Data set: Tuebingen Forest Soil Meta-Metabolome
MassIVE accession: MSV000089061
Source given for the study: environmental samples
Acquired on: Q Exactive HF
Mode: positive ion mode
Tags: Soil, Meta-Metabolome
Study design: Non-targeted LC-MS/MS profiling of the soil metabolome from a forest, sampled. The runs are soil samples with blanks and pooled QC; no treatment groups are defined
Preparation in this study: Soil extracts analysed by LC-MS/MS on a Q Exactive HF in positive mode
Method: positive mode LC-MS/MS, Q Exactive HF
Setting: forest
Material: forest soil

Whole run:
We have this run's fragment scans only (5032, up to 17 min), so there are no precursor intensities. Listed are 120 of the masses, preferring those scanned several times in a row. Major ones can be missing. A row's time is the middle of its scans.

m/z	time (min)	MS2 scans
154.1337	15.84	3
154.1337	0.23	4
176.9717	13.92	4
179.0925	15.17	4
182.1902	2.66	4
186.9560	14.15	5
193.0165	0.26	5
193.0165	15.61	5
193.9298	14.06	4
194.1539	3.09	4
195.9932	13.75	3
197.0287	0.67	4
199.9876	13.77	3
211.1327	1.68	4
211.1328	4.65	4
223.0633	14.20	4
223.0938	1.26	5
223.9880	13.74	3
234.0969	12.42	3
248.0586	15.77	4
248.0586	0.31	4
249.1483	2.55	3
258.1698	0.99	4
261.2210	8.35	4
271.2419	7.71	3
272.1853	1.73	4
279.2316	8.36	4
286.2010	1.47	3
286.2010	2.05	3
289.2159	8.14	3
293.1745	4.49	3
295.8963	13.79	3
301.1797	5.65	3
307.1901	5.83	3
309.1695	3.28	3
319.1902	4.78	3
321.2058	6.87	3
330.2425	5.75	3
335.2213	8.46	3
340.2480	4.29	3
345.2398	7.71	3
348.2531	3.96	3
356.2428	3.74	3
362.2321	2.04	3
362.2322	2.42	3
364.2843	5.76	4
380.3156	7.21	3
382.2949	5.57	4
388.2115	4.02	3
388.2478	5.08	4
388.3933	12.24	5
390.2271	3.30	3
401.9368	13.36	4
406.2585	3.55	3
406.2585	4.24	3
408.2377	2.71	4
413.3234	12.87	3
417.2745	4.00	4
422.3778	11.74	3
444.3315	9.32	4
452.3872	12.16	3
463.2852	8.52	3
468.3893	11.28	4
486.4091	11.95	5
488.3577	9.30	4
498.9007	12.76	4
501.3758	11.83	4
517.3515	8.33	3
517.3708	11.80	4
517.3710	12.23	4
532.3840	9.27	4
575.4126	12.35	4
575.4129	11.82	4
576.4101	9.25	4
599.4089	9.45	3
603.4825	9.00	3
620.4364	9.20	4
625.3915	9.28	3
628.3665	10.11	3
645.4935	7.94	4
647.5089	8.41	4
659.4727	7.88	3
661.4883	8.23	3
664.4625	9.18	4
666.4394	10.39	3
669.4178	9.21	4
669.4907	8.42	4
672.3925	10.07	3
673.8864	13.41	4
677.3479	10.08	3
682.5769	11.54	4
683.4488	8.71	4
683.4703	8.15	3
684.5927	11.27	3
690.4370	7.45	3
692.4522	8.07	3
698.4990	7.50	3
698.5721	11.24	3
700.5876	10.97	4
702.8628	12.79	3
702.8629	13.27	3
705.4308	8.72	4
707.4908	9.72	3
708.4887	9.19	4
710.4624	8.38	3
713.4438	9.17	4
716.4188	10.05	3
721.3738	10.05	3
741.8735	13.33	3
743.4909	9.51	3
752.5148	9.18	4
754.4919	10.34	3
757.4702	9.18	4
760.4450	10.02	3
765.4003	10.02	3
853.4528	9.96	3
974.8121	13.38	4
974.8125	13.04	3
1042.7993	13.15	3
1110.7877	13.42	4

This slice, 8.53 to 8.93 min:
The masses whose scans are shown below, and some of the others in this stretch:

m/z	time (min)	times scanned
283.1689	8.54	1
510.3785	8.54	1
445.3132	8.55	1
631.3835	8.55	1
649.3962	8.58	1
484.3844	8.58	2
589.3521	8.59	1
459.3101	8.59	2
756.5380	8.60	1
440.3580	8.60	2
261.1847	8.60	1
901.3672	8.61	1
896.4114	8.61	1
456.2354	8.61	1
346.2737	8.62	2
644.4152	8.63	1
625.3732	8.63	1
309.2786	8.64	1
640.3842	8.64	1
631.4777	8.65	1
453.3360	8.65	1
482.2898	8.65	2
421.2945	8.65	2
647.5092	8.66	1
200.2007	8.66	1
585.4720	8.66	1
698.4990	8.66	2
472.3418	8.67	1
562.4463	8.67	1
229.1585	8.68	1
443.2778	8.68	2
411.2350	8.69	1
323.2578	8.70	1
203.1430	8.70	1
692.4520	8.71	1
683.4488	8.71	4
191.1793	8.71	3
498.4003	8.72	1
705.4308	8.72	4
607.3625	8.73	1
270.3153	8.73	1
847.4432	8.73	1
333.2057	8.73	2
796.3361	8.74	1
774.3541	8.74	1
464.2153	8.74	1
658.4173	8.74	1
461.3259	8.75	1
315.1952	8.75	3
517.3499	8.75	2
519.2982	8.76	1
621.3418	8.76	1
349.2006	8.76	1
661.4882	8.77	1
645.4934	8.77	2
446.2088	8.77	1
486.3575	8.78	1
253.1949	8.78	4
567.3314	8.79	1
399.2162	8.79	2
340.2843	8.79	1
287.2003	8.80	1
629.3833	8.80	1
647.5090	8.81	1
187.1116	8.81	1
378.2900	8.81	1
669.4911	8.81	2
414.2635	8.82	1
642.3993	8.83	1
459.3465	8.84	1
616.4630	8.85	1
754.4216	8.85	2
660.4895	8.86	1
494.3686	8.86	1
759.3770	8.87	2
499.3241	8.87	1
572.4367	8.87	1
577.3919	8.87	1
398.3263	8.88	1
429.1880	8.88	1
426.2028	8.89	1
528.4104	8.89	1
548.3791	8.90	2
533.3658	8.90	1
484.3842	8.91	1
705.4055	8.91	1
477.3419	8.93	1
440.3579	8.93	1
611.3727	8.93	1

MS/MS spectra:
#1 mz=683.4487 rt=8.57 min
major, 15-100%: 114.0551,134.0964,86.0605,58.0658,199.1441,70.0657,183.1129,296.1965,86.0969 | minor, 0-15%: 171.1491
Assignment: Ion C37H59N6O6+, likely [M+H]+ of C37H58N6O6; structure open. Estimated probability 0.97.
Fragment ions:
m/z 58.0658 C3H8N+
m/z 70.0657 C4H8N+
m/z 86.0605 C4H8NO+
m/z 86.0969 C5H12N+
m/z 114.0551 C5H8NO2+
m/z 134.0964 C9H12N+
m/z 171.1491 C9H19N2O+
m/z 183.1129 C9H15N2O2+
m/z 199.1441 C10H19N2O2+
m/z 296.1965 C15H26N3O3+

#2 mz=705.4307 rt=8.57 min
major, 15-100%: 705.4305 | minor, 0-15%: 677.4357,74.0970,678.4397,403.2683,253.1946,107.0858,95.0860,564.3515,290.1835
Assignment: Appears at about the same time as scan 1, and together they fit one molecule, C37H58N6O6, as [M+H]+ there and [M+Na]+ here. The ion is then C37H58N6NaO6+.
Fragment ions:
m/z 74.0970 C4H12N+
m/z 95.0860 C7H11+
m/z 107.0858 C8H11+
m/z 253.1946 C19H25+
m/z 403.2683 C20H36N4NaO3+
m/z 564.3515 C30H47N5NaO4+
m/z 677.4357 C36H58N6NaO5+ (loss of CO)
m/z 705.4305 precursor

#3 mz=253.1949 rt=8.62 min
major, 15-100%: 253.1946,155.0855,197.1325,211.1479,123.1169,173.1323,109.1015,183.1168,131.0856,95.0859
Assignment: The ion is C19H25+. Estimated probability 1.00.
Fragment ions:
m/z 95.0859 C7H11+
m/z 109.1015 C8H13+
m/z 155.0855 C12H11+ (loss of C7H14)
m/z 183.1168 C14H15+ (loss of C5H10)
m/z 197.1325 C15H17+ (loss of C4H8)
m/z 211.1479 C16H19+ (loss of C3H6)
m/z 253.1946 precursor

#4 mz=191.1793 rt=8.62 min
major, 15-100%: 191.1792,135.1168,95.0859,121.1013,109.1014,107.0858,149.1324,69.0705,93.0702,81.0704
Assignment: The ion is C14H23+. Estimated probability 1.00.
Fragment ions:
m/z 69.0705 C5H9+
m/z 81.0704 C6H9+
m/z 93.0702 C7H9+ (loss of C7H14)
m/z 95.0859 C7H11+ (loss of C7H12)
m/z 107.0858 C8H11+ (loss of C6H12)
m/z 109.1014 C8H13+ (loss of C6H10)
m/z 149.1324 C11H17+ (loss of C3H6)
m/z 191.1792 precursor

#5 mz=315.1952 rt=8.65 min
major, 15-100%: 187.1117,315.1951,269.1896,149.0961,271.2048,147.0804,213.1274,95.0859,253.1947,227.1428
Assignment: [M+H]+ of C20H26O3; a weak lead is CC(C)c1ccc2c(c1)C(=O)CC1C(C)(C(=O)O)CCCC21C or something close to it. Estimated probability 0.54.
Fragment ions:
m/z 95.0859 C7H11+
m/z 187.1117 C13H15O+
m/z 213.1274 C15H17O+
m/z 227.1428 C16H19O+ (loss of C4H8O2)
m/z 253.1947 C19H25+ (loss of CH2O3)
m/z 269.1896 C19H25O+ (loss of CH2O2)
m/z 315.1951 precursor
Possible structures for C20H26O3 [M+H]+ (probability):
CC(C)c1ccc2c(c1)C(=O)CC1C(C)(C(=O)O)CCCC21C: 7%
CC(C)c1ccc2c(c1)C(=O)CC1C(C)(OC=O)CCCC21C: 5%
C=C(CO)c1ccc2c(c1)CCC1C(C)(C(=O)O)CCCC21C: 5%
not listed: 83%

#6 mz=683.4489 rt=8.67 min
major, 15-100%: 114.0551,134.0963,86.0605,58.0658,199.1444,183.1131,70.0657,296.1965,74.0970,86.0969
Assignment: Ion C37H59N6O6+, likely [M+H]+ of C37H58N6O6; structure open. Estimated probability 0.98. Likely class: Carboxylic acids and derivatives.
Fragment ions:
m/z 58.0658 C3H8N+
m/z 70.0657 C4H8N+
m/z 74.0970 C4H12N+
m/z 86.0605 C4H8NO+
m/z 86.0969 C5H12N+
m/z 114.0551 C5H8NO2+
m/z 134.0963 C9H12N+
m/z 183.1131 C9H15N2O2+
m/z 199.1444 C10H19N2O2+
m/z 296.1965 C15H26N3O3+

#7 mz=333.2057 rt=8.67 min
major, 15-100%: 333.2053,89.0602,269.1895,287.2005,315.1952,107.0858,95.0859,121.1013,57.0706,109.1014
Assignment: Ion C20H29O4+, likely [M+H]+ of C20H28O4; structure open. Estimated probability 0.91.
Fragment ions:
m/z 57.0706 C4H9+
m/z 95.0859 C7H11+
m/z 107.0858 C8H11+
m/z 109.1014 C8H13+
m/z 269.1895 C19H25O+ (loss of CH2O2 + H2O)
m/z 287.2005 C19H27O2+ (loss of CH2O2)
m/z 315.1952 C20H27O3+ (loss of H2O)
m/z 333.2053 precursor

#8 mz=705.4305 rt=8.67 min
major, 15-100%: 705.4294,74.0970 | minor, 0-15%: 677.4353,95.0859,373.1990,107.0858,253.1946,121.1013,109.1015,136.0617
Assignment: Comes out with scan 1, and the two masses fit one molecule, C37H58N6O6, as [M+H]+ there and [M+Na]+ here. So this ion is probably C37H58N6NaO6+.
Fragment ions:
m/z 74.0970 C4H12N+
m/z 95.0859 C7H11+
m/z 107.0858 C8H11+
m/z 109.1015 C8H13+
m/z 136.0617 C5H6N5+
m/z 253.1946 C19H25+
m/z 677.4353 C36H58N6NaO5+ (loss of CO)
m/z 705.4294 precursor

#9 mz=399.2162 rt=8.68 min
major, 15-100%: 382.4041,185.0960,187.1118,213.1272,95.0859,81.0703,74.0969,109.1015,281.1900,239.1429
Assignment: Best ion formula, uncertain: C24H31O5+. Estimated probability 0.73.
Fragment ions:
m/z 81.0703 C6H9+
m/z 95.0859 C7H11+
m/z 109.1015 C8H13+
m/z 185.0960 C13H13O+
m/z 187.1118 C13H15O+
m/z 213.1272 C15H17O+
m/z 239.1429 C17H19O+
m/z 281.1900 C20H25O+

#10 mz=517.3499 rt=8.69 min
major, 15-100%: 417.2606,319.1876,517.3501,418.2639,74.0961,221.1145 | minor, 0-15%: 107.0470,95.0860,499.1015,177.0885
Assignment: Low-mass fragments fit 95.0860 C7H11+, 74.0961 C4H12N+. No confident formula. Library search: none.

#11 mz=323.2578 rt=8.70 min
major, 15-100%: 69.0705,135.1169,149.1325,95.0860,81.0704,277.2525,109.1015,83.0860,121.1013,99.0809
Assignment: Ion C20H35O3+, likely [M+H]+ of C20H34O3; structure open. Estimated probability 0.87. Likely class: Prenol lipids.
Fragment ions:
m/z 69.0705 C5H9+
m/z 81.0704 C6H9+
m/z 83.0860 C6H11+
m/z 95.0860 C7H11+
m/z 99.0809 C6H11O+
m/z 109.1015 C8H13+
m/z 149.1325 C11H17+
m/z 277.2525 C19H33O+ (loss of CH2O2)
Possible structures for C20H34O3 [M+H]+ (probability):
Imbricatolic Acid, C=C1CCC2C(C)(C(=O)O)CCCC2(C)C1CCC(C)CCO: 13%
not listed: 87%

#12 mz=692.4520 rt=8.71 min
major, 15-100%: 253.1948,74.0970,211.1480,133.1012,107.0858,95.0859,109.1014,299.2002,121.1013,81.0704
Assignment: Tentative formulas, best first: C42H62NO7+ 0.62. The first would be C42H61NO7 as [M+H]+. Assuming C42H62NO7+: fragment formulas: 299.2002 C20H27O2+, 253.1948 C19H25+, 211.1480 C16H19+, 109.1014 C8H13+, 107.0858 C8H11+, 95.0859 C7H11+, 81.0704 C6H9+, 74.0970 C4H12N+. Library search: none.

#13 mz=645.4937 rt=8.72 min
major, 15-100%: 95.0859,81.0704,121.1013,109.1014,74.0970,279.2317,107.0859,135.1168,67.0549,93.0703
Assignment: Low-mass fragments fit 109.1014 C8H13+, 107.0859 C8H11+, 95.0859 C7H11+, 93.0703 C7H9+, 81.0704 C6H9+, 74.0970 C4H12N+. No confident formula. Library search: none.

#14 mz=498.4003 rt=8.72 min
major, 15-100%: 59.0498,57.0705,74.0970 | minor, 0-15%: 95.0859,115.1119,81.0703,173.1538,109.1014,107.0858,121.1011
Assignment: Low-mass fragments fit 173.1538 C10H21O2+, 115.1119 C7H15O+, 109.1014 C8H13+, 107.0858 C8H11+, 95.0859 C7H11+, 81.0703 C6H9+, 74.0970 C4H12N+. No confident formula. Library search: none.

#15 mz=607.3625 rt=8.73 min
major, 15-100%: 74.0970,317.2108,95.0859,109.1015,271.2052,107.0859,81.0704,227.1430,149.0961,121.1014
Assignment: Low-mass fragments fit 109.1015 C8H13+, 107.0859 C8H11+, 95.0859 C7H11+, 81.0704 C6H9+, 74.0970 C4H12N+. No confident formula. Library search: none.

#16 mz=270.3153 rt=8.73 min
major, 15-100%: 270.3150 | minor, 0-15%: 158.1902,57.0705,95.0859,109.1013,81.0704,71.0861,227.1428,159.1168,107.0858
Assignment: Best ion formula, uncertain: C18H40N+.

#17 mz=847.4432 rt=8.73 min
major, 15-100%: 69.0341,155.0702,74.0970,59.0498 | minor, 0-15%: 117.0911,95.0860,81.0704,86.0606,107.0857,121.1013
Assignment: Low-mass fragments fit 155.0702 C8H11O3+, 117.0911 C6H13O2+, 95.0860 C7H11+, 81.0704 C6H9+, 74.0970 C4H12N+. No confident formula. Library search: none.

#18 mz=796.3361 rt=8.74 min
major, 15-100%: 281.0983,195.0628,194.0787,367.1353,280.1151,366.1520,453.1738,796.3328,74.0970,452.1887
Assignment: Low-mass fragments fit 74.0970 C4H12N+. No confident formula. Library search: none.

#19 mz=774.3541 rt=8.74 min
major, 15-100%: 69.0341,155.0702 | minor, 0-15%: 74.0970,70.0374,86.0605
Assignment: Low-mass fragments fit 155.0702 C8H11O3+, 74.0970 C4H12N+. No confident formula. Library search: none.

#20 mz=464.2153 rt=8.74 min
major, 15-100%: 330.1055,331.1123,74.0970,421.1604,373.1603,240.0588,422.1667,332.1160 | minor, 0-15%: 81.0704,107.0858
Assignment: Low-mass fragments fit 107.0858 C8H11+, 81.0704 C6H9+, 74.0970 C4H12N+. No confident formula. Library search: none.

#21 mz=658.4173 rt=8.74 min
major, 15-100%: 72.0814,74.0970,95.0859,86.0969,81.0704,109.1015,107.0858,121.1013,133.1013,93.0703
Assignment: Low-mass fragments fit 109.1015 C8H13+, 107.0858 C8H11+, 95.0859 C7H11+, 93.0703 C7H9+, 86.0969 C5H12N+, 81.0704 C6H9+, 74.0970 C4H12N+. No confident formula. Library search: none.

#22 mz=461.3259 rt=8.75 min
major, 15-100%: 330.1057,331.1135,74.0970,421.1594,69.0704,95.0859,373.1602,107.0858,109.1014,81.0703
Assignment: Best ion formula, uncertain: C28H45O5+. The call may need more than this one scan. Estimated probability 0.55.
Fragment ions:
m/z 69.0704 C5H9+
m/z 81.0703 C6H9+
m/z 95.0859 C7H11+
m/z 107.0858 C8H11+
m/z 109.1014 C8H13+

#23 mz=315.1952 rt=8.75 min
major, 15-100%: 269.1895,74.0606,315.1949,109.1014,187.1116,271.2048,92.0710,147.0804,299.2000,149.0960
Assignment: Ion C20H27O3+, likely [M+H]+ of C20H26O3; structure open. Estimated probability 0.72.
Fragment ions:
m/z 109.1014 C8H13+
m/z 187.1116 C13H15O+
m/z 269.1895 C19H25O+ (loss of CH2O2)
m/z 315.1949 precursor
Possible structures for C20H26O3 [M+H]+ (probability):
CC(C)c1ccc2c(c1)C(=O)CC1C(C)(C(=O)O)CCCC21C: 13%
12-Oxograndiflorenic acid, C=C1CC23CCC4C(C)(C(=O)O)CCCC4(C)C2=CC(=O)C1C3: 13%
CCc1c(C)ccc2c1C(=O)CC1C(C)(C(=O)O)CCCC21C: 4%
not listed: 70%

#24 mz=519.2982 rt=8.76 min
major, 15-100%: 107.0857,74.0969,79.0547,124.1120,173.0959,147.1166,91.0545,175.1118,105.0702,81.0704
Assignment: Low-mass fragments fit 173.0959 C12H13O+, 124.1120 C8H14N+, 107.0857 C8H11+, 105.0702 C8H9+, 91.0545 C7H7+, 81.0704 C6H9+, 79.0547 C6H7+, 74.0969 C4H12N+. No confident formula. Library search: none.

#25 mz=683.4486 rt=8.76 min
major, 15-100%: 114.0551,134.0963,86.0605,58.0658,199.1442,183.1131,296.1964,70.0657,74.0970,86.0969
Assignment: Ion C37H59N6O6+, likely [M+H]+ of C37H58N6O6; structure open. Estimated probability 0.98.
Fragment ions:
m/z 58.0658 C3H8N+
m/z 70.0657 C4H8N+
m/z 74.0970 C4H12N+
m/z 86.0605 C4H8NO+
m/z 86.0969 C5H12N+
m/z 114.0551 C5H8NO2+
m/z 134.0963 C9H12N+
m/z 183.1131 C9H15N2O2+
m/z 199.1442 C10H19N2O2+
m/z 296.1964 C15H26N3O3+

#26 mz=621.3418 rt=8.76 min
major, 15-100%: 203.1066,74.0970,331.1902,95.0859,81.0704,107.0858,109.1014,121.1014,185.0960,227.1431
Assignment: Low-mass fragments fit 109.1014 C8H13+, 107.0858 C8H11+, 95.0859 C7H11+, 81.0704 C6H9+. No confident formula. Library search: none.

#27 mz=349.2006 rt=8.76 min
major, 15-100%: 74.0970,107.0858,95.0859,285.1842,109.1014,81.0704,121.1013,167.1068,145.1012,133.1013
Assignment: Ion C20H29O5+, likely [M+H]+ of C20H28O5; structure open. Estimated probability 0.75.
Fragment ions:
m/z 81.0704 C6H9+
m/z 95.0859 C7H11+
m/z 107.0858 C8H11+
m/z 109.1014 C8H13+
m/z 167.1068 C10H15O2+

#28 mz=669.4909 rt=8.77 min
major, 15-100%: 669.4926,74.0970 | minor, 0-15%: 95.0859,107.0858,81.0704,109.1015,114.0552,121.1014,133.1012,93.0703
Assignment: Low-mass fragments fit 114.0552 C5H8NO2+, 109.1015 C8H13+, 107.0858 C8H11+, 95.0859 C7H11+, 93.0703 C7H9+, 81.0704 C6H9+, 74.0970 C4H12N+. No confident formula. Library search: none.

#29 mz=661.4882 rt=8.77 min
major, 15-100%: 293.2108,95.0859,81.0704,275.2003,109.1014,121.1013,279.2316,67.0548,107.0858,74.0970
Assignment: Low-mass fragments fit 109.1014 C8H13+, 107.0858 C8H11+, 95.0859 C7H11+, 81.0704 C6H9+, 74.0970 C4H12N+. No confident formula. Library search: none.

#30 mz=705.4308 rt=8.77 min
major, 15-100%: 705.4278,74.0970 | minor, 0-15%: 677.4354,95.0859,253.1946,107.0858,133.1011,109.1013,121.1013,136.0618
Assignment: This mass peaks at the same time as that of scan 1, and together they fit one molecule, C37H58N6O6, as [M+H]+ there and [M+Na]+ here. That would make the ion C37H58N6NaO6+.
Fragment ions:
m/z 74.0970 C4H12N+
m/z 95.0859 C7H11+
m/z 107.0858 C8H11+
m/z 109.1013 C8H13+
m/z 136.0618 C5H6N5+
m/z 253.1946 C19H25+
m/z 677.4354 C36H58N6NaO5+ (loss of CO)
m/z 705.4278 precursor

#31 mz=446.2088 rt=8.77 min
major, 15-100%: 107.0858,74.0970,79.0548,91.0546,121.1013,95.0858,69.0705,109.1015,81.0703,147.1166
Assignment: Low-mass fragments fit 109.1015 C8H13+, 107.0858 C8H11+, 95.0858 C7H11+, 91.0546 C7H7+, 81.0703 C6H9+, 79.0548 C6H7+, 74.0970 C4H12N+. No confident formula. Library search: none.

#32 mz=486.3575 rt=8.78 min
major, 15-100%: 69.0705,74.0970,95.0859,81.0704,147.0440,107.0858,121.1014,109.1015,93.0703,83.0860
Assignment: The ion is C30H48NO4+. Estimated probability 1.00.
Fragment ions:
m/z 69.0705 C5H9+
m/z 81.0704 C6H9+
m/z 83.0860 C6H11+
m/z 93.0703 C7H9+
m/z 95.0859 C7H11+
m/z 107.0858 C8H11+
m/z 109.1015 C8H13+
m/z 147.0440 C9H7O2+

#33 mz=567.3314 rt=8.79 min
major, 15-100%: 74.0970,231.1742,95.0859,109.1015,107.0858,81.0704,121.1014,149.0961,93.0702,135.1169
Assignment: Best ion formula, uncertain: C34H47O7+. Estimated probability 0.58.
Fragment ions:
m/z 81.0704 C6H9+
m/z 93.0702 C7H9+
m/z 95.0859 C7H11+
m/z 107.0858 C8H11+
m/z 109.1015 C8H13+
m/z 231.1742 C16H23O+

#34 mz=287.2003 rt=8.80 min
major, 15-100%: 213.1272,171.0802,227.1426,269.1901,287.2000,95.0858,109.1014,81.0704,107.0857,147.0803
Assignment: Ion C19H27O2+, likely [M+H]+ of C19H26O2; structure open. Estimated probability 0.87.
Fragment ions:
m/z 81.0704 C6H9+
m/z 95.0858 C7H11+
m/z 107.0857 C8H11+
m/z 109.1014 C8H13+
m/z 171.0802 C12H11O+
m/z 213.1272 C15H17O+ (loss of C4H10O)
m/z 227.1426 C16H19O+ (loss of C3H8O)
m/z 269.1901 C19H25O+ (loss of H2O)
m/z 287.2000 precursor

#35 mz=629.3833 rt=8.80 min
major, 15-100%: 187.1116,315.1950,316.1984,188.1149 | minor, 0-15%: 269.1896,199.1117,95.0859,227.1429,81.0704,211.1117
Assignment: The ion is C40H53O6+. Estimated probability 0.96.
Fragment ions:
m/z 81.0704 C6H9+
m/z 95.0859 C7H11+
m/z 187.1116 C13H15O+
m/z 199.1117 C14H15O+
m/z 211.1117 C15H15O+
m/z 227.1429 C16H19O+
m/z 269.1896 C19H25O+
m/z 315.1950 C20H27O3+

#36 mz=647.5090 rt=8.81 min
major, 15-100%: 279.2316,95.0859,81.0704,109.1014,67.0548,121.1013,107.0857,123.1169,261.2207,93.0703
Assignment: Low-mass fragments fit 109.1014 C8H13+, 107.0857 C8H11+, 95.0859 C7H11+, 93.0703 C7H9+, 81.0704 C6H9+. No confident formula. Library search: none.

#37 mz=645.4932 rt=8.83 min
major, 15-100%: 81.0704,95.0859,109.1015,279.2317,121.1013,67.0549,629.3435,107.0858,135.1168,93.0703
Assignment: Low-mass fragments fit 109.1015 C8H13+, 107.0858 C8H11+, 95.0859 C7H11+, 93.0703 C7H9+, 81.0704 C6H9+. No confident formula. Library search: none.

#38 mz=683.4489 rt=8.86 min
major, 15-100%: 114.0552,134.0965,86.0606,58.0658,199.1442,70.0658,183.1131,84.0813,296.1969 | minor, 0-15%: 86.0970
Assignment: Ion C37H59N6O6+, likely [M+H]+ of C37H58N6O6; structure open. Estimated probability 0.98. Likely class: Carboxylic acids and derivatives.
Fragment ions:
m/z 58.0658 C3H8N+
m/z 70.0658 C4H8N+
m/z 84.0813 C5H10N+
m/z 86.0606 C4H8NO+
m/z 86.0970 C5H12N+
m/z 114.0552 C5H8NO2+
m/z 134.0965 C9H12N+
m/z 183.1131 C9H15N2O2+
m/z 199.1442 C10H19N2O2+
m/z 296.1969 C15H26N3O3+

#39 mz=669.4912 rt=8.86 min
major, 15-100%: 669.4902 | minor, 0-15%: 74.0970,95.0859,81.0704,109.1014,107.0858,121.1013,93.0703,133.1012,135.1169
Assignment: Low-mass fragments fit 109.1014 C8H13+, 107.0858 C8H11+, 95.0859 C7H11+, 93.0703 C7H9+, 81.0704 C6H9+, 74.0970 C4H12N+. No confident formula. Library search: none.

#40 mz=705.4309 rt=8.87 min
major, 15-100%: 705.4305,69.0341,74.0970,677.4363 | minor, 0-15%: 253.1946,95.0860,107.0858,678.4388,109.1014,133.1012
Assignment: This mass peaks at the same time as that of scan 1, and the two masses fit one molecule, C37H58N6O6, as [M+H]+ there and [M+Na]+ here. The ion is then C37H58N6NaO6+.
Fragment ions:
m/z 69.0341 C4H5O+
m/z 74.0970 C4H12N+
m/z 95.0860 C7H11+
m/z 107.0858 C8H11+
m/z 109.1014 C8H13+
m/z 253.1946 C19H25+
m/z 677.4363 C36H58N6NaO5+ (loss of CO)
m/z 705.4305 precursor

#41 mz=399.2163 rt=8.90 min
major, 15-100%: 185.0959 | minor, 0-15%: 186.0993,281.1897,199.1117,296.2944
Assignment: Ion C24H31O5+, likely [M+H]+ of C24H30O5; structure open. Estimated probability 0.73.
Fragment ions:
m/z 185.0959 C13H13O+
m/z 199.1117 C14H15O+
m/z 281.1897 C20H25O+
Possible structures (probability):
C=C(C)c1ccc2c(c1)C(=O)CC1C(C)(COC(=O)CCC(=O)O)CCCC21C as [M+H]+ (in silico): 11%
Abiesadine r, CC(C)(O)c1ccc2c(c1)C(=O)CC1C(C)(COC(=O)CCC(=O)O)CCCC21C as [M+H-H2O]+: 10%
CC(=O)c1ccc2c(c1)C=CC1C(C)(CCOC(=O)CCC(=O)O)CCCC21C as [M+H]+ (in silico): 3%
not listed: 76%

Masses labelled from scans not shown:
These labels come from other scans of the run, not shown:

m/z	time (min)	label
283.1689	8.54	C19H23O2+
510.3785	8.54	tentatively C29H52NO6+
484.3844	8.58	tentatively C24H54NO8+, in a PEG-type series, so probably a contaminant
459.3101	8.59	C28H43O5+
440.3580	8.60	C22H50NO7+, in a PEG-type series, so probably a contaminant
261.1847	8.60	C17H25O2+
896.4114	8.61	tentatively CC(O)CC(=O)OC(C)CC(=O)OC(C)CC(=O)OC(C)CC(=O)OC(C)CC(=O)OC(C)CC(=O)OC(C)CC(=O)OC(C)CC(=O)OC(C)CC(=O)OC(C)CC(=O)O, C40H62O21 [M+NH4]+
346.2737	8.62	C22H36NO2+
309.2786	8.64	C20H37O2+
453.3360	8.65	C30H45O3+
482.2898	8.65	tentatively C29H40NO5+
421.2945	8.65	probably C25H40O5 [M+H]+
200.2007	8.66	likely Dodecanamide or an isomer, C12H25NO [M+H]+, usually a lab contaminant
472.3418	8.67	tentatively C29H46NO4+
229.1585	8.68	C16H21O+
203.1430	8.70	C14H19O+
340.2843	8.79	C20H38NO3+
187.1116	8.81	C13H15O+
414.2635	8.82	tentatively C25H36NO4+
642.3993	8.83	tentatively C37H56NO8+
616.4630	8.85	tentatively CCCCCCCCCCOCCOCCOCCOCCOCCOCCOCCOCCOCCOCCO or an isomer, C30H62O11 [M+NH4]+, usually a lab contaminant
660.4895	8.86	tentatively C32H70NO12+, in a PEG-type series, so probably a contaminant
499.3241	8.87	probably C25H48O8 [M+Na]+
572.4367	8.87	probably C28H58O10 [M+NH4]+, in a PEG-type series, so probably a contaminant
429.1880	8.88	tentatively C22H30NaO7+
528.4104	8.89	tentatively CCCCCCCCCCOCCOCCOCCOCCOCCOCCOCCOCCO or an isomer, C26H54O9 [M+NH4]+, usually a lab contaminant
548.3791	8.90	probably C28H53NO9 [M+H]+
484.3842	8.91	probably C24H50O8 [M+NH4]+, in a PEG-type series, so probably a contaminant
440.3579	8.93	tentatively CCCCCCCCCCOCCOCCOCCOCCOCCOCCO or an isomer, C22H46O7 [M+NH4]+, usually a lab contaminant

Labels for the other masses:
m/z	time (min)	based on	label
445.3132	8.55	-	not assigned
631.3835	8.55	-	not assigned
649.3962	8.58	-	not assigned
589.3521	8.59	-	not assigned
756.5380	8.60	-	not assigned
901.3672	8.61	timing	probably [M+Na]+ of the molecule that gives 896.4114 (C40H62O21)
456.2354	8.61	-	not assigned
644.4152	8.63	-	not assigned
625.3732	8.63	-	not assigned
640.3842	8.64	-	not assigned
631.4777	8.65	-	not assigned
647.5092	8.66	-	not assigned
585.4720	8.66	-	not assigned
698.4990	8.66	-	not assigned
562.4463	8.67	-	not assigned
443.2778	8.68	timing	probably [M+Na]+ of the molecule that gives 421.2945 (C25H40O5)
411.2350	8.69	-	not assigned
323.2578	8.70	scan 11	probably C20H34O3 [M+H]+
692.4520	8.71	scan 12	not assigned
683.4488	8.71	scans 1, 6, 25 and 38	probably C37H58N6O6 [M+H]+
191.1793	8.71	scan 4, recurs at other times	C14H23+ (perhaps background, or a peak's tail)
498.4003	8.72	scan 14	not assigned
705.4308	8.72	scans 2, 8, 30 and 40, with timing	probably [M+Na]+ of the molecule that gives 683.4488 (C37H58N6O6)
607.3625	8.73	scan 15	not assigned
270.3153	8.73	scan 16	tentatively C18H40N+
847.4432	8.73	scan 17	not assigned
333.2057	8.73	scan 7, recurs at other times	probably C20H28O4 [M+H]+ (perhaps background, or a peak's tail)
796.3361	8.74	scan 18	not assigned
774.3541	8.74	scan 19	not assigned
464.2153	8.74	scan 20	not assigned
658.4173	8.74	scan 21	not assigned
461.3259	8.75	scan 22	tentatively C28H45O5+
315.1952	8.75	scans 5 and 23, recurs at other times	tentatively CC(C)c1ccc2c(c1)C(=O)CC1C(C)(C(=O)O)CCCC21C or an isomer, C20H26O3 [M+H]+ (perhaps background, or a peak's tail)
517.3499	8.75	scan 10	not assigned
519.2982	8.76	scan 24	not assigned
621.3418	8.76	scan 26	not assigned
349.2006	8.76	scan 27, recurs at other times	probably C20H28O5 [M+H]+ (perhaps background, or a peak's tail)
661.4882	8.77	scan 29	not assigned
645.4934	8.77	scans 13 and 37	not assigned
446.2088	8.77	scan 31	not assigned
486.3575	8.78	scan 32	C30H48NO4+
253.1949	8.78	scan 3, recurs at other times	C19H25+ (perhaps background, or a peak's tail)
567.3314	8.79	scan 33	tentatively C34H47O7+
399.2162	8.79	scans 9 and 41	probably C24H30O5 [M+H]+
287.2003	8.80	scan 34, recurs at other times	probably C19H26O2 [M+H]+ (perhaps background, or a peak's tail)
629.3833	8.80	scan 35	C40H53O6+
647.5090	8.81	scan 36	not assigned
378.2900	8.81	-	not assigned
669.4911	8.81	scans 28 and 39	not assigned
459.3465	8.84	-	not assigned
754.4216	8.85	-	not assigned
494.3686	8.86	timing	probably [M+NH4]+ of the molecule that gives 499.3241 (C25H48O8)
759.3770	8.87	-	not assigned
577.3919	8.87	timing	probably [M+Na]+ of the molecule that gives 572.4367 (C28H58O10), in a PEG-type series, so probably a contaminant
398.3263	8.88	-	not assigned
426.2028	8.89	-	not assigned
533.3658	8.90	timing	probably [M+Na]+ of the molecule that gives 528.4104 (tentatively CCCCCCCCCCOCCOCCOCCOCCOCCOCCOCCOCCO or an isomer), usually a lab contaminant
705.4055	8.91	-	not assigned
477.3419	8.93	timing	probably [M+H]+ of the molecule that gives 499.3241 (C25H48O8)
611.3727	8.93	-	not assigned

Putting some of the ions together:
- At 8.61 min, 2 masses probably come from one molecule, tentatively CC(O)CC(=O)OC(C)CC(=O)OC(C)CC(=O)OC(C)CC(=O)OC(C)CC(=O)OC(C)CC(=O)OC(C)CC(=O)OC(C)CC(=O)OC(C)CC(=O)OC(C)CC(=O)O (C40H62O21): 896.4114 [M+NH4]+ and 901.3672 [M+Na]+.
- At 8.65 min, 2 masses probably come from one molecule, C25H40O5: 421.2945 [M+H]+ and 443.2778 [M+Na]+.
- At 8.71 min, 2 masses probably come from one molecule, C37H58N6O6: 683.4488 [M+H]+ and 705.4308 [M+Na]+.
- At 8.87 min, 3 masses probably come from one molecule, C25H48O8: 499.3241 [M+Na]+, 477.3419 [M+H]+ and 494.3686 [M+NH4]+.
- At 8.87 min, 2 masses probably come from one molecule, C28H58O10, in a PEG-type series, so probably a contaminant: 572.4367 [M+NH4]+ and 577.3919 [M+Na]+.
- At 8.89 min, 2 masses probably come from one molecule, tentatively CCCCCCCCCCOCCOCCOCCOCCOCCOCCOCCOCCO or an isomer (C26H54O9), usually a lab contaminant: 528.4104 [M+NH4]+ and 533.3658 [M+Na]+.